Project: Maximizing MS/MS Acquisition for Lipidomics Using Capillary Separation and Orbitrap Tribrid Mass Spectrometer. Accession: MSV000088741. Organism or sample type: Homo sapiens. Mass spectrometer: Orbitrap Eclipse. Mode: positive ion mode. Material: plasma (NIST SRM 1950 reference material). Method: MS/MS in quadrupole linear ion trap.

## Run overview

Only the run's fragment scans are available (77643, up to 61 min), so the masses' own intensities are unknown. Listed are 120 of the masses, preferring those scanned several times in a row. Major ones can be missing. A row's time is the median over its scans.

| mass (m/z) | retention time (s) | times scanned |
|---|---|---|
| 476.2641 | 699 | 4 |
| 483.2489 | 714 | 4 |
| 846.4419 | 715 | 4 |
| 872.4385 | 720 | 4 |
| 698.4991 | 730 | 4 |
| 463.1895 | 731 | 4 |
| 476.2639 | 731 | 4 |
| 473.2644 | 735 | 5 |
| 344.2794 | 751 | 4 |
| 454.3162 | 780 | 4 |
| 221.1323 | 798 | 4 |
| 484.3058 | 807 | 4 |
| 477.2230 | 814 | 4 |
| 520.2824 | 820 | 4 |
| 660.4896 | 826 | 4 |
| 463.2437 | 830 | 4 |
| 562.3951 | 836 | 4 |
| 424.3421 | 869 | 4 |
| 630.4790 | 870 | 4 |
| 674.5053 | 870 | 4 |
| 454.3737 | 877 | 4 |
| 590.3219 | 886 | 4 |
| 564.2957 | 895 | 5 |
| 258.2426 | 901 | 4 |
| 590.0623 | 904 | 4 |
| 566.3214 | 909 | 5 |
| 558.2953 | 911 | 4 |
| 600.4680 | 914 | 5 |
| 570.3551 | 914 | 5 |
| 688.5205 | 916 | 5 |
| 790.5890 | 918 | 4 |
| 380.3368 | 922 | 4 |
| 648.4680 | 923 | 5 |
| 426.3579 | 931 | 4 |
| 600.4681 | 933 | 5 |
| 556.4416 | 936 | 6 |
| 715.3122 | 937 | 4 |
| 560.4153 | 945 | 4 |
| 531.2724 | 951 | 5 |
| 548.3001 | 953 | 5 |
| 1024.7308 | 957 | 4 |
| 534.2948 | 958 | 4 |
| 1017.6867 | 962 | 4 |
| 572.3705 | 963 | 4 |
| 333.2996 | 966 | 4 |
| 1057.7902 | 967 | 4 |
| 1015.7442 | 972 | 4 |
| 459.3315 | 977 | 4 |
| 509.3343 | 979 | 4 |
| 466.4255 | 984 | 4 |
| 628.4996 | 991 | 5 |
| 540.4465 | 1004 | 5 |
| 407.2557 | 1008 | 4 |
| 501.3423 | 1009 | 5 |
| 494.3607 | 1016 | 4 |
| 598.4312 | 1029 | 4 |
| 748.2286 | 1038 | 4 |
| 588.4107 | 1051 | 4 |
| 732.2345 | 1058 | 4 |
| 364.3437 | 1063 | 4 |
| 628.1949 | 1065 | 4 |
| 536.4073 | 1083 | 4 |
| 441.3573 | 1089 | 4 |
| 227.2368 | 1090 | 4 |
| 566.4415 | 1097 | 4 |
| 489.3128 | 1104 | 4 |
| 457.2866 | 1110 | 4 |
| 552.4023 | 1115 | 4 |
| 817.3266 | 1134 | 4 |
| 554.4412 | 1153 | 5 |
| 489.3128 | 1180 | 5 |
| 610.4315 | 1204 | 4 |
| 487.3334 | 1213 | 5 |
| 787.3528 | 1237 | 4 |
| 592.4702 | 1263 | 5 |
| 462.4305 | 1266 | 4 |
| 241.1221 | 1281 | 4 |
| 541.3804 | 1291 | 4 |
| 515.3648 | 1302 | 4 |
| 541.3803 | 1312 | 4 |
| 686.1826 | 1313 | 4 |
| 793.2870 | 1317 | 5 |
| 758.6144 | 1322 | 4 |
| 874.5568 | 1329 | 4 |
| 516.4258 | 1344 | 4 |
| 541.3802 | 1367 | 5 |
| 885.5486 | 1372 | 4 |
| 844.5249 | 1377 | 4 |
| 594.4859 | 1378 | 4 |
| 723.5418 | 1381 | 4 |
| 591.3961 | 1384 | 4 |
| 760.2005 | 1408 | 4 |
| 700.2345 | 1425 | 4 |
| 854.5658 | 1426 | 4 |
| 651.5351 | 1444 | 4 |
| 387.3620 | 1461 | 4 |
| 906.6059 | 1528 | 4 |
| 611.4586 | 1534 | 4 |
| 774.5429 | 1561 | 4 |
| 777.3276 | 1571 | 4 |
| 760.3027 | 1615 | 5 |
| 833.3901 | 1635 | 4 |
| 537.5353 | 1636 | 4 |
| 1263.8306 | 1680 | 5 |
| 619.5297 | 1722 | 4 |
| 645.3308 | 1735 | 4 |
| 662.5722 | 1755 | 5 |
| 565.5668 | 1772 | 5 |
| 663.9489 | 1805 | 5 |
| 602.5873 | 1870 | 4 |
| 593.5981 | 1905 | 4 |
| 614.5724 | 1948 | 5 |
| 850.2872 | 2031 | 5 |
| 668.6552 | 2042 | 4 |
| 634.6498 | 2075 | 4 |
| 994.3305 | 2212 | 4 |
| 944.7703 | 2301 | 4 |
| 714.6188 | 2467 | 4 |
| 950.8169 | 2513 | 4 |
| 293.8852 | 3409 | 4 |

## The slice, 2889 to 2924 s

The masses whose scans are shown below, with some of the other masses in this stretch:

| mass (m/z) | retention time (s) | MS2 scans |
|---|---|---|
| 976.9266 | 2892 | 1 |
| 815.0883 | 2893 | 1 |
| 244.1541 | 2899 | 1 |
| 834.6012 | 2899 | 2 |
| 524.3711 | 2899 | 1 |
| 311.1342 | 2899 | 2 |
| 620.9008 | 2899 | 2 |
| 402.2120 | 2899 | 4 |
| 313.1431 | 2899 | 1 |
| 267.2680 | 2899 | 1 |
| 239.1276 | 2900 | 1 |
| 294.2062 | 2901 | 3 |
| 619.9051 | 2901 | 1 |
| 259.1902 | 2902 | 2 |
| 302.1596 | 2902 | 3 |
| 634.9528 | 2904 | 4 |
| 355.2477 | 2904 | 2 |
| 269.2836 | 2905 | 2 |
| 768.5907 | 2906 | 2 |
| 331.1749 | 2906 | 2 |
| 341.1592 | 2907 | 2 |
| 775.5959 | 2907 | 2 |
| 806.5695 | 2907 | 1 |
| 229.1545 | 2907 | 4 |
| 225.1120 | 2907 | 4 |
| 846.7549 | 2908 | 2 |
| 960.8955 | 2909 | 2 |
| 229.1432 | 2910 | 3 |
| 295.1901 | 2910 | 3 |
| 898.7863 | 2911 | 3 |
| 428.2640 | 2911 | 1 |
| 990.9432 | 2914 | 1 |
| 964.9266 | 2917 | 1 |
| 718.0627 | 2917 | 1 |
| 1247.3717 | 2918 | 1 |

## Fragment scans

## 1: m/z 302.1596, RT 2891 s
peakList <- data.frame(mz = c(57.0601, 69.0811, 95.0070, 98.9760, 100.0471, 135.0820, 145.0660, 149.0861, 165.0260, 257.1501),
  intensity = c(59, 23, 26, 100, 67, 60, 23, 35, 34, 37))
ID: Tentative composition C14H24NO6+. This scan alone may not settle the call. Much of the strong signal is not assigned to this ion.

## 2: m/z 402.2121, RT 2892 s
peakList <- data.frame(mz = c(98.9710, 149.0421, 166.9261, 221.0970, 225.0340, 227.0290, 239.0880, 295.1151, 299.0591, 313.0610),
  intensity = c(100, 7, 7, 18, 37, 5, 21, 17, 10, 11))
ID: Likely siloxane background ion. This scan alone may not settle the call.

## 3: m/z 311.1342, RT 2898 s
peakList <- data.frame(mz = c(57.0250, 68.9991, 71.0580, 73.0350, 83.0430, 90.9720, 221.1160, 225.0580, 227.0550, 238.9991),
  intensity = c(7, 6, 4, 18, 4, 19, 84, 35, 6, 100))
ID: Likely siloxane background ion. This scan alone may not settle the call.

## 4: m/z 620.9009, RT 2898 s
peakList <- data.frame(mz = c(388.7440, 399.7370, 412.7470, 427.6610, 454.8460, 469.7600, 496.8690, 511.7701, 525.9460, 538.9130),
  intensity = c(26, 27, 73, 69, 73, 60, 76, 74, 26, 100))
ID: Likely inorganic or metal-containing ion.

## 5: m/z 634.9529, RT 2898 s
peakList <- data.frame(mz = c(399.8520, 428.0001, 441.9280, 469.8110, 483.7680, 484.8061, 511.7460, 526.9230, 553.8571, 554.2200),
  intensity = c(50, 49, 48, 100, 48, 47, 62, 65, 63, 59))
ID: Likely inorganic or metal-containing ion.

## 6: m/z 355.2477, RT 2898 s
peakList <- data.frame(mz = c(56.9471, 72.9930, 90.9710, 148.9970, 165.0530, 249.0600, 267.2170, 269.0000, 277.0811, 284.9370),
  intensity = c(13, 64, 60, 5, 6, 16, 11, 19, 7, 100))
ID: Likely siloxane background ion. This scan alone may not settle the call.

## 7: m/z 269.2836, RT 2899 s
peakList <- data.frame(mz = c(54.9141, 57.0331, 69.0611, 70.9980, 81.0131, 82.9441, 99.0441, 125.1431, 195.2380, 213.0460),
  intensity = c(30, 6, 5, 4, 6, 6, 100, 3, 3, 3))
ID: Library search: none. No formula scored well.

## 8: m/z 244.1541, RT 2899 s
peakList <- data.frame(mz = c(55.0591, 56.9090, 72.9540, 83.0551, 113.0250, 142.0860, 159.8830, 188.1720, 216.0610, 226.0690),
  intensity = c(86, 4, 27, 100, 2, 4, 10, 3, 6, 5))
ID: Tentative composition C12H22NO4+. This scan alone may not settle the call. Much of the strong signal is not assigned to this ion.

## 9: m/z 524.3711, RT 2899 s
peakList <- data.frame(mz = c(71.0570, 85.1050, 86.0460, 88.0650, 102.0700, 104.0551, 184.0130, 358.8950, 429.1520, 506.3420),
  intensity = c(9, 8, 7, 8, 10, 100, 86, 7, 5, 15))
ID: Tentative composition C26H55NO7P+.

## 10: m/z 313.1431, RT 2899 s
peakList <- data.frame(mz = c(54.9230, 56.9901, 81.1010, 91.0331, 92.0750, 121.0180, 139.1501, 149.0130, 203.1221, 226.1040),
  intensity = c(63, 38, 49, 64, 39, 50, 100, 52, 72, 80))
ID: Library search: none. No formula scored well.

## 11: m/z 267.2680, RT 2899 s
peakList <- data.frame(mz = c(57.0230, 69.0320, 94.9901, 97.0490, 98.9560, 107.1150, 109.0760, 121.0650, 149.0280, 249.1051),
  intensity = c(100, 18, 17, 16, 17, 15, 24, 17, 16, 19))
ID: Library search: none. No formula scored well.

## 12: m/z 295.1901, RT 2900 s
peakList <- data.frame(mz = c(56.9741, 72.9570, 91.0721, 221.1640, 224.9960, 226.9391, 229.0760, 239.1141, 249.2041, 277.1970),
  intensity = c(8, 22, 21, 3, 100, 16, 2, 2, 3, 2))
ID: Likely siloxane background ion. This scan alone may not settle the call.

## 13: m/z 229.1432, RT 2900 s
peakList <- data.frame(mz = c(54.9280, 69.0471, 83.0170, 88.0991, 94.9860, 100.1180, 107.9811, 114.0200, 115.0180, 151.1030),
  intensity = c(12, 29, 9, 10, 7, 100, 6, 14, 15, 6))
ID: Tentative composition C12H21O4+. This ion alone may not settle the call. Much of the strong signal is not assigned to this ion.

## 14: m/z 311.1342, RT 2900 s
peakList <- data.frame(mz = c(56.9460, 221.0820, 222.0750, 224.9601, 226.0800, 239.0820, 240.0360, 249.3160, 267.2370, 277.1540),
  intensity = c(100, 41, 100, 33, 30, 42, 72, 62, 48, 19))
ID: Likely siloxane background ion. This scan alone may not settle the call.

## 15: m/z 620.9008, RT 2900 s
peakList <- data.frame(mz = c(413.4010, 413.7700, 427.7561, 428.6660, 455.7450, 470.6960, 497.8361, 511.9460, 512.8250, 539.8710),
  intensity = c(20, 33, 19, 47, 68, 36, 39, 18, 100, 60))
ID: Likely inorganic or metal-containing ion.

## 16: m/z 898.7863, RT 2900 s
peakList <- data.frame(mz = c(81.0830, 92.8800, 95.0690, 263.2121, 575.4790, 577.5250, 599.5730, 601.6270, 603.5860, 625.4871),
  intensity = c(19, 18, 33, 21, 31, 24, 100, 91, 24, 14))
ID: Tentative composition C57H104NO6+.

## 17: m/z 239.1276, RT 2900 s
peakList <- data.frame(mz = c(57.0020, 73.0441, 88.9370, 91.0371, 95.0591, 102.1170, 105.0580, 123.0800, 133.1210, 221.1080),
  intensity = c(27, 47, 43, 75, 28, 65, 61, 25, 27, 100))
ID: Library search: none. No formula scored well.

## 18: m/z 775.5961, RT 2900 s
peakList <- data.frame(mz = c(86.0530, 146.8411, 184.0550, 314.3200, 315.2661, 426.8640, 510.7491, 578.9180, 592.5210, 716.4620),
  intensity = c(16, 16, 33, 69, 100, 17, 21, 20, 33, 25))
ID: Tentative composition C42H84N2O8P+.

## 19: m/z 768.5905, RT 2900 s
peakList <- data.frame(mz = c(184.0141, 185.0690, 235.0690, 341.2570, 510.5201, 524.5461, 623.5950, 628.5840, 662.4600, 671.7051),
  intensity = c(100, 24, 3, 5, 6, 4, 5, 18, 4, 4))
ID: Tentative composition C44H83NO7P+. Likely class: Glycerophospholipids.
Annotated peaks: 623.5950 = C40H79O4+

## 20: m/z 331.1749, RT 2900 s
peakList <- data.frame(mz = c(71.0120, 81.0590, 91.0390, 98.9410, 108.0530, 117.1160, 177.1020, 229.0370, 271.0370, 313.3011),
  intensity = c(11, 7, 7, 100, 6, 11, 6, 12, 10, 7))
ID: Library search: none. No formula scored well.

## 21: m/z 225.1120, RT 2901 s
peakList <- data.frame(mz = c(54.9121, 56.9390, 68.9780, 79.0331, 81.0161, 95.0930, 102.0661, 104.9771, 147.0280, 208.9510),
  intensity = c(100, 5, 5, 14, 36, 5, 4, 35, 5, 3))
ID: Composition C12H17O4+; not identified further. This scan alone may not settle the call. Much of the strong signal is not assigned to this ion.

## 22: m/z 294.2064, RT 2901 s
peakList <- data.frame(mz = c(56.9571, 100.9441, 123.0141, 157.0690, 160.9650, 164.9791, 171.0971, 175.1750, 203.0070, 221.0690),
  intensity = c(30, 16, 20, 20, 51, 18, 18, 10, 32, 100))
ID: Tentative composition C17H28NO3+. Much of the strong signal is not assigned to this ion.

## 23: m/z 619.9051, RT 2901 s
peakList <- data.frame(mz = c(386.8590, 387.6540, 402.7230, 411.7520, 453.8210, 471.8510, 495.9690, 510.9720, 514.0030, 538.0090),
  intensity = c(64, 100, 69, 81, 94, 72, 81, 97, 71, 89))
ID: Likely inorganic or metal-containing ion.

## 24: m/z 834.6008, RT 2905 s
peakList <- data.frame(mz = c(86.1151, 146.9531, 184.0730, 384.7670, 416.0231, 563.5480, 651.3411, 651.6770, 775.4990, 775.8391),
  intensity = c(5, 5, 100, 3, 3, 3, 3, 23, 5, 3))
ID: [M+H]+ of PC 40:6, C48H84NO8P (rule-based lipid annotation).
Annotated peaks: 184.0730 = C5H15NO4P+

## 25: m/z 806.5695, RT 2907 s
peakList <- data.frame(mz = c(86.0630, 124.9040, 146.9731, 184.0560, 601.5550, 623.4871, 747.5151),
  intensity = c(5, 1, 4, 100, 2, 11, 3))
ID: Tentative composition C46H81NO8P+.

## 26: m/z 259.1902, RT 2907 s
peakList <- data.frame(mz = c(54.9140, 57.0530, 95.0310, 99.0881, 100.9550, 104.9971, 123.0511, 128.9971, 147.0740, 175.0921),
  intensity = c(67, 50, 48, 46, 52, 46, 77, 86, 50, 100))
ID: Tentative composition C14H27O4+. Much of the strong signal is not assigned to this ion.

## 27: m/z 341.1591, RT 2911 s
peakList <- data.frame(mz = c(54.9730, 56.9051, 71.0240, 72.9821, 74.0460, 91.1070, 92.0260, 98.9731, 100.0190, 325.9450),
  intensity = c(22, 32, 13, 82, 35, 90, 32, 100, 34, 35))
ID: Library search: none. No formula scored well.

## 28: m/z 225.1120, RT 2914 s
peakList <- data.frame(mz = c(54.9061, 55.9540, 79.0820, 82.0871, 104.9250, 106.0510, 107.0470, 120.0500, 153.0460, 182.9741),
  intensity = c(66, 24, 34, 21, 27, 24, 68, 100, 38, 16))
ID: Composition C12H17O4+; not identified further. This scan alone may not settle the call. Much of the strong signal is not assigned to this ion.

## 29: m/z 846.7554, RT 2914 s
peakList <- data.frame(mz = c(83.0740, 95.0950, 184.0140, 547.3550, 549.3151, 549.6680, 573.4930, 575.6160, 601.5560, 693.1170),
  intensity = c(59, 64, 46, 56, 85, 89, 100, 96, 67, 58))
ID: Tentative composition C53H100NO6+.

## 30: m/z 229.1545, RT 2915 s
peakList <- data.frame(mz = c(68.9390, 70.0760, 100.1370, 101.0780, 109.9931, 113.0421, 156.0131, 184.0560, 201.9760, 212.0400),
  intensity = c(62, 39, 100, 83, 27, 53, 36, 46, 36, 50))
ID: Tentative composition C11H21N2O3+. This scan alone may not settle the call. Much of the strong signal is not assigned to this ion.

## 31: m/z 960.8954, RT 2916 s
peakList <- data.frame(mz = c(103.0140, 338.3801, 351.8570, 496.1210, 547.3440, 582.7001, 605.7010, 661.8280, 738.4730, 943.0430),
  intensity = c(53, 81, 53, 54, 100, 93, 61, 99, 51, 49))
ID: Tentative composition C61H118NO6+. Much of the strong signal is not assigned to this ion.

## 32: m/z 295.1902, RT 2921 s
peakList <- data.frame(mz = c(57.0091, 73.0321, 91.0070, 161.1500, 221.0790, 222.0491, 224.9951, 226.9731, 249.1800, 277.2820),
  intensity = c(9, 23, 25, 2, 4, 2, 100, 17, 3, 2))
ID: Likely siloxane background ion. This scan alone may not settle the call.

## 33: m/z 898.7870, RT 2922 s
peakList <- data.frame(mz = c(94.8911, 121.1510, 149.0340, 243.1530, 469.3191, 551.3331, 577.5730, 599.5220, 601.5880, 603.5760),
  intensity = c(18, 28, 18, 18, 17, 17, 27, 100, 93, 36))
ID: Tentative composition C57H104NO6+.

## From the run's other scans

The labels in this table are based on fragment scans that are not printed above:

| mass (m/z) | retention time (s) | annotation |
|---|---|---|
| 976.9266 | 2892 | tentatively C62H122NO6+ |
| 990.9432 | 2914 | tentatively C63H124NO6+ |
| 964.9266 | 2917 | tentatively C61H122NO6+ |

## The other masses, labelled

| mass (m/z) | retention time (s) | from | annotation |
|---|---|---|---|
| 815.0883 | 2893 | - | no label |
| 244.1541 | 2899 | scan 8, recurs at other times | tentatively C12H22NO4+ (the spectrum may be mixed) (perhaps background, or a peak's tail) |
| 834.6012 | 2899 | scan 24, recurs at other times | PC 40:6, C48H84NO8P [M+H]+ (perhaps background, or a peak's tail) |
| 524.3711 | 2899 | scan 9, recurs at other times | tentatively C26H55NO7P+ (perhaps background, or a peak's tail) |
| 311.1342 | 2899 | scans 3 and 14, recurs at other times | probably a siloxane background ion (perhaps background, or a peak's tail) |
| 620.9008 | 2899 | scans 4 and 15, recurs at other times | probably an inorganic or metal-containing ion (perhaps background, or a peak's tail) |
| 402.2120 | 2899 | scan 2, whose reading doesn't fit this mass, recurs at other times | no label (perhaps background, or a peak's tail) |
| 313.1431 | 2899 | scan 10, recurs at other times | no label (perhaps background, or a peak's tail) |
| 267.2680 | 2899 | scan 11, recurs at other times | no label (perhaps background, or a peak's tail) |
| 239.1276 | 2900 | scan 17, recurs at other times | no label (perhaps background, or a peak's tail) |
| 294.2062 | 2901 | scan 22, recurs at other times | tentatively C17H28NO3+ (the spectrum may be mixed) (perhaps background, or a peak's tail) |
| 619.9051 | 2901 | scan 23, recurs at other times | probably an inorganic or metal-containing ion (perhaps background, or a peak's tail) |
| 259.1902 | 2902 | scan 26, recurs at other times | tentatively C14H27O4+ (the spectrum may be mixed) (perhaps background, or a peak's tail) |
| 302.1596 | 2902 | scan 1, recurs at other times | tentatively C14H24NO6+ (the spectrum may be mixed) (perhaps background, or a peak's tail) |
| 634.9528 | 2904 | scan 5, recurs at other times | probably an inorganic or metal-containing ion (perhaps background, or a peak's tail) |
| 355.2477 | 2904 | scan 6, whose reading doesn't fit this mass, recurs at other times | no label (perhaps background, or a peak's tail) |
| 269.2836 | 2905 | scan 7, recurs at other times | no label (perhaps background, or a peak's tail) |
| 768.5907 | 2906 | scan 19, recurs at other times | tentatively C44H83NO7P+ (perhaps background, or a peak's tail) |
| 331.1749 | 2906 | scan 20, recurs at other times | no label (perhaps background, or a peak's tail) |
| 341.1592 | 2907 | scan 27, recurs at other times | no label (perhaps background, or a peak's tail) |
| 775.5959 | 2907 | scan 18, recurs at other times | tentatively C42H84N2O8P+ (perhaps background, or a peak's tail) |
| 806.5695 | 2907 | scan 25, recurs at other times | tentatively C46H81NO8P+ (perhaps background, or a peak's tail) |
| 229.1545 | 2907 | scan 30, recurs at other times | tentatively C11H21N2O3+ (the spectrum may be mixed) (perhaps background, or a peak's tail) |
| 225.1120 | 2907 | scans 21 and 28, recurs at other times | probably C12H17O4+ (the spectrum may be mixed) (perhaps background, or a peak's tail) |
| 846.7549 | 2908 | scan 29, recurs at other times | tentatively C53H100NO6+ (perhaps background, or a peak's tail) |
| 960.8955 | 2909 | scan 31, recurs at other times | tentatively C61H118NO6+ (the spectrum may be mixed) (perhaps background, or a peak's tail) |
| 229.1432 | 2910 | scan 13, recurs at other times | tentatively C12H21O4+ (the spectrum may be mixed) (perhaps background, or a peak's tail) |
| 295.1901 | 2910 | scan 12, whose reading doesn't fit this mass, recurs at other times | no label (perhaps background, or a peak's tail) |
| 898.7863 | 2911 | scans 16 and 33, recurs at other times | tentatively C57H104NO6+ (perhaps background, or a peak's tail) |
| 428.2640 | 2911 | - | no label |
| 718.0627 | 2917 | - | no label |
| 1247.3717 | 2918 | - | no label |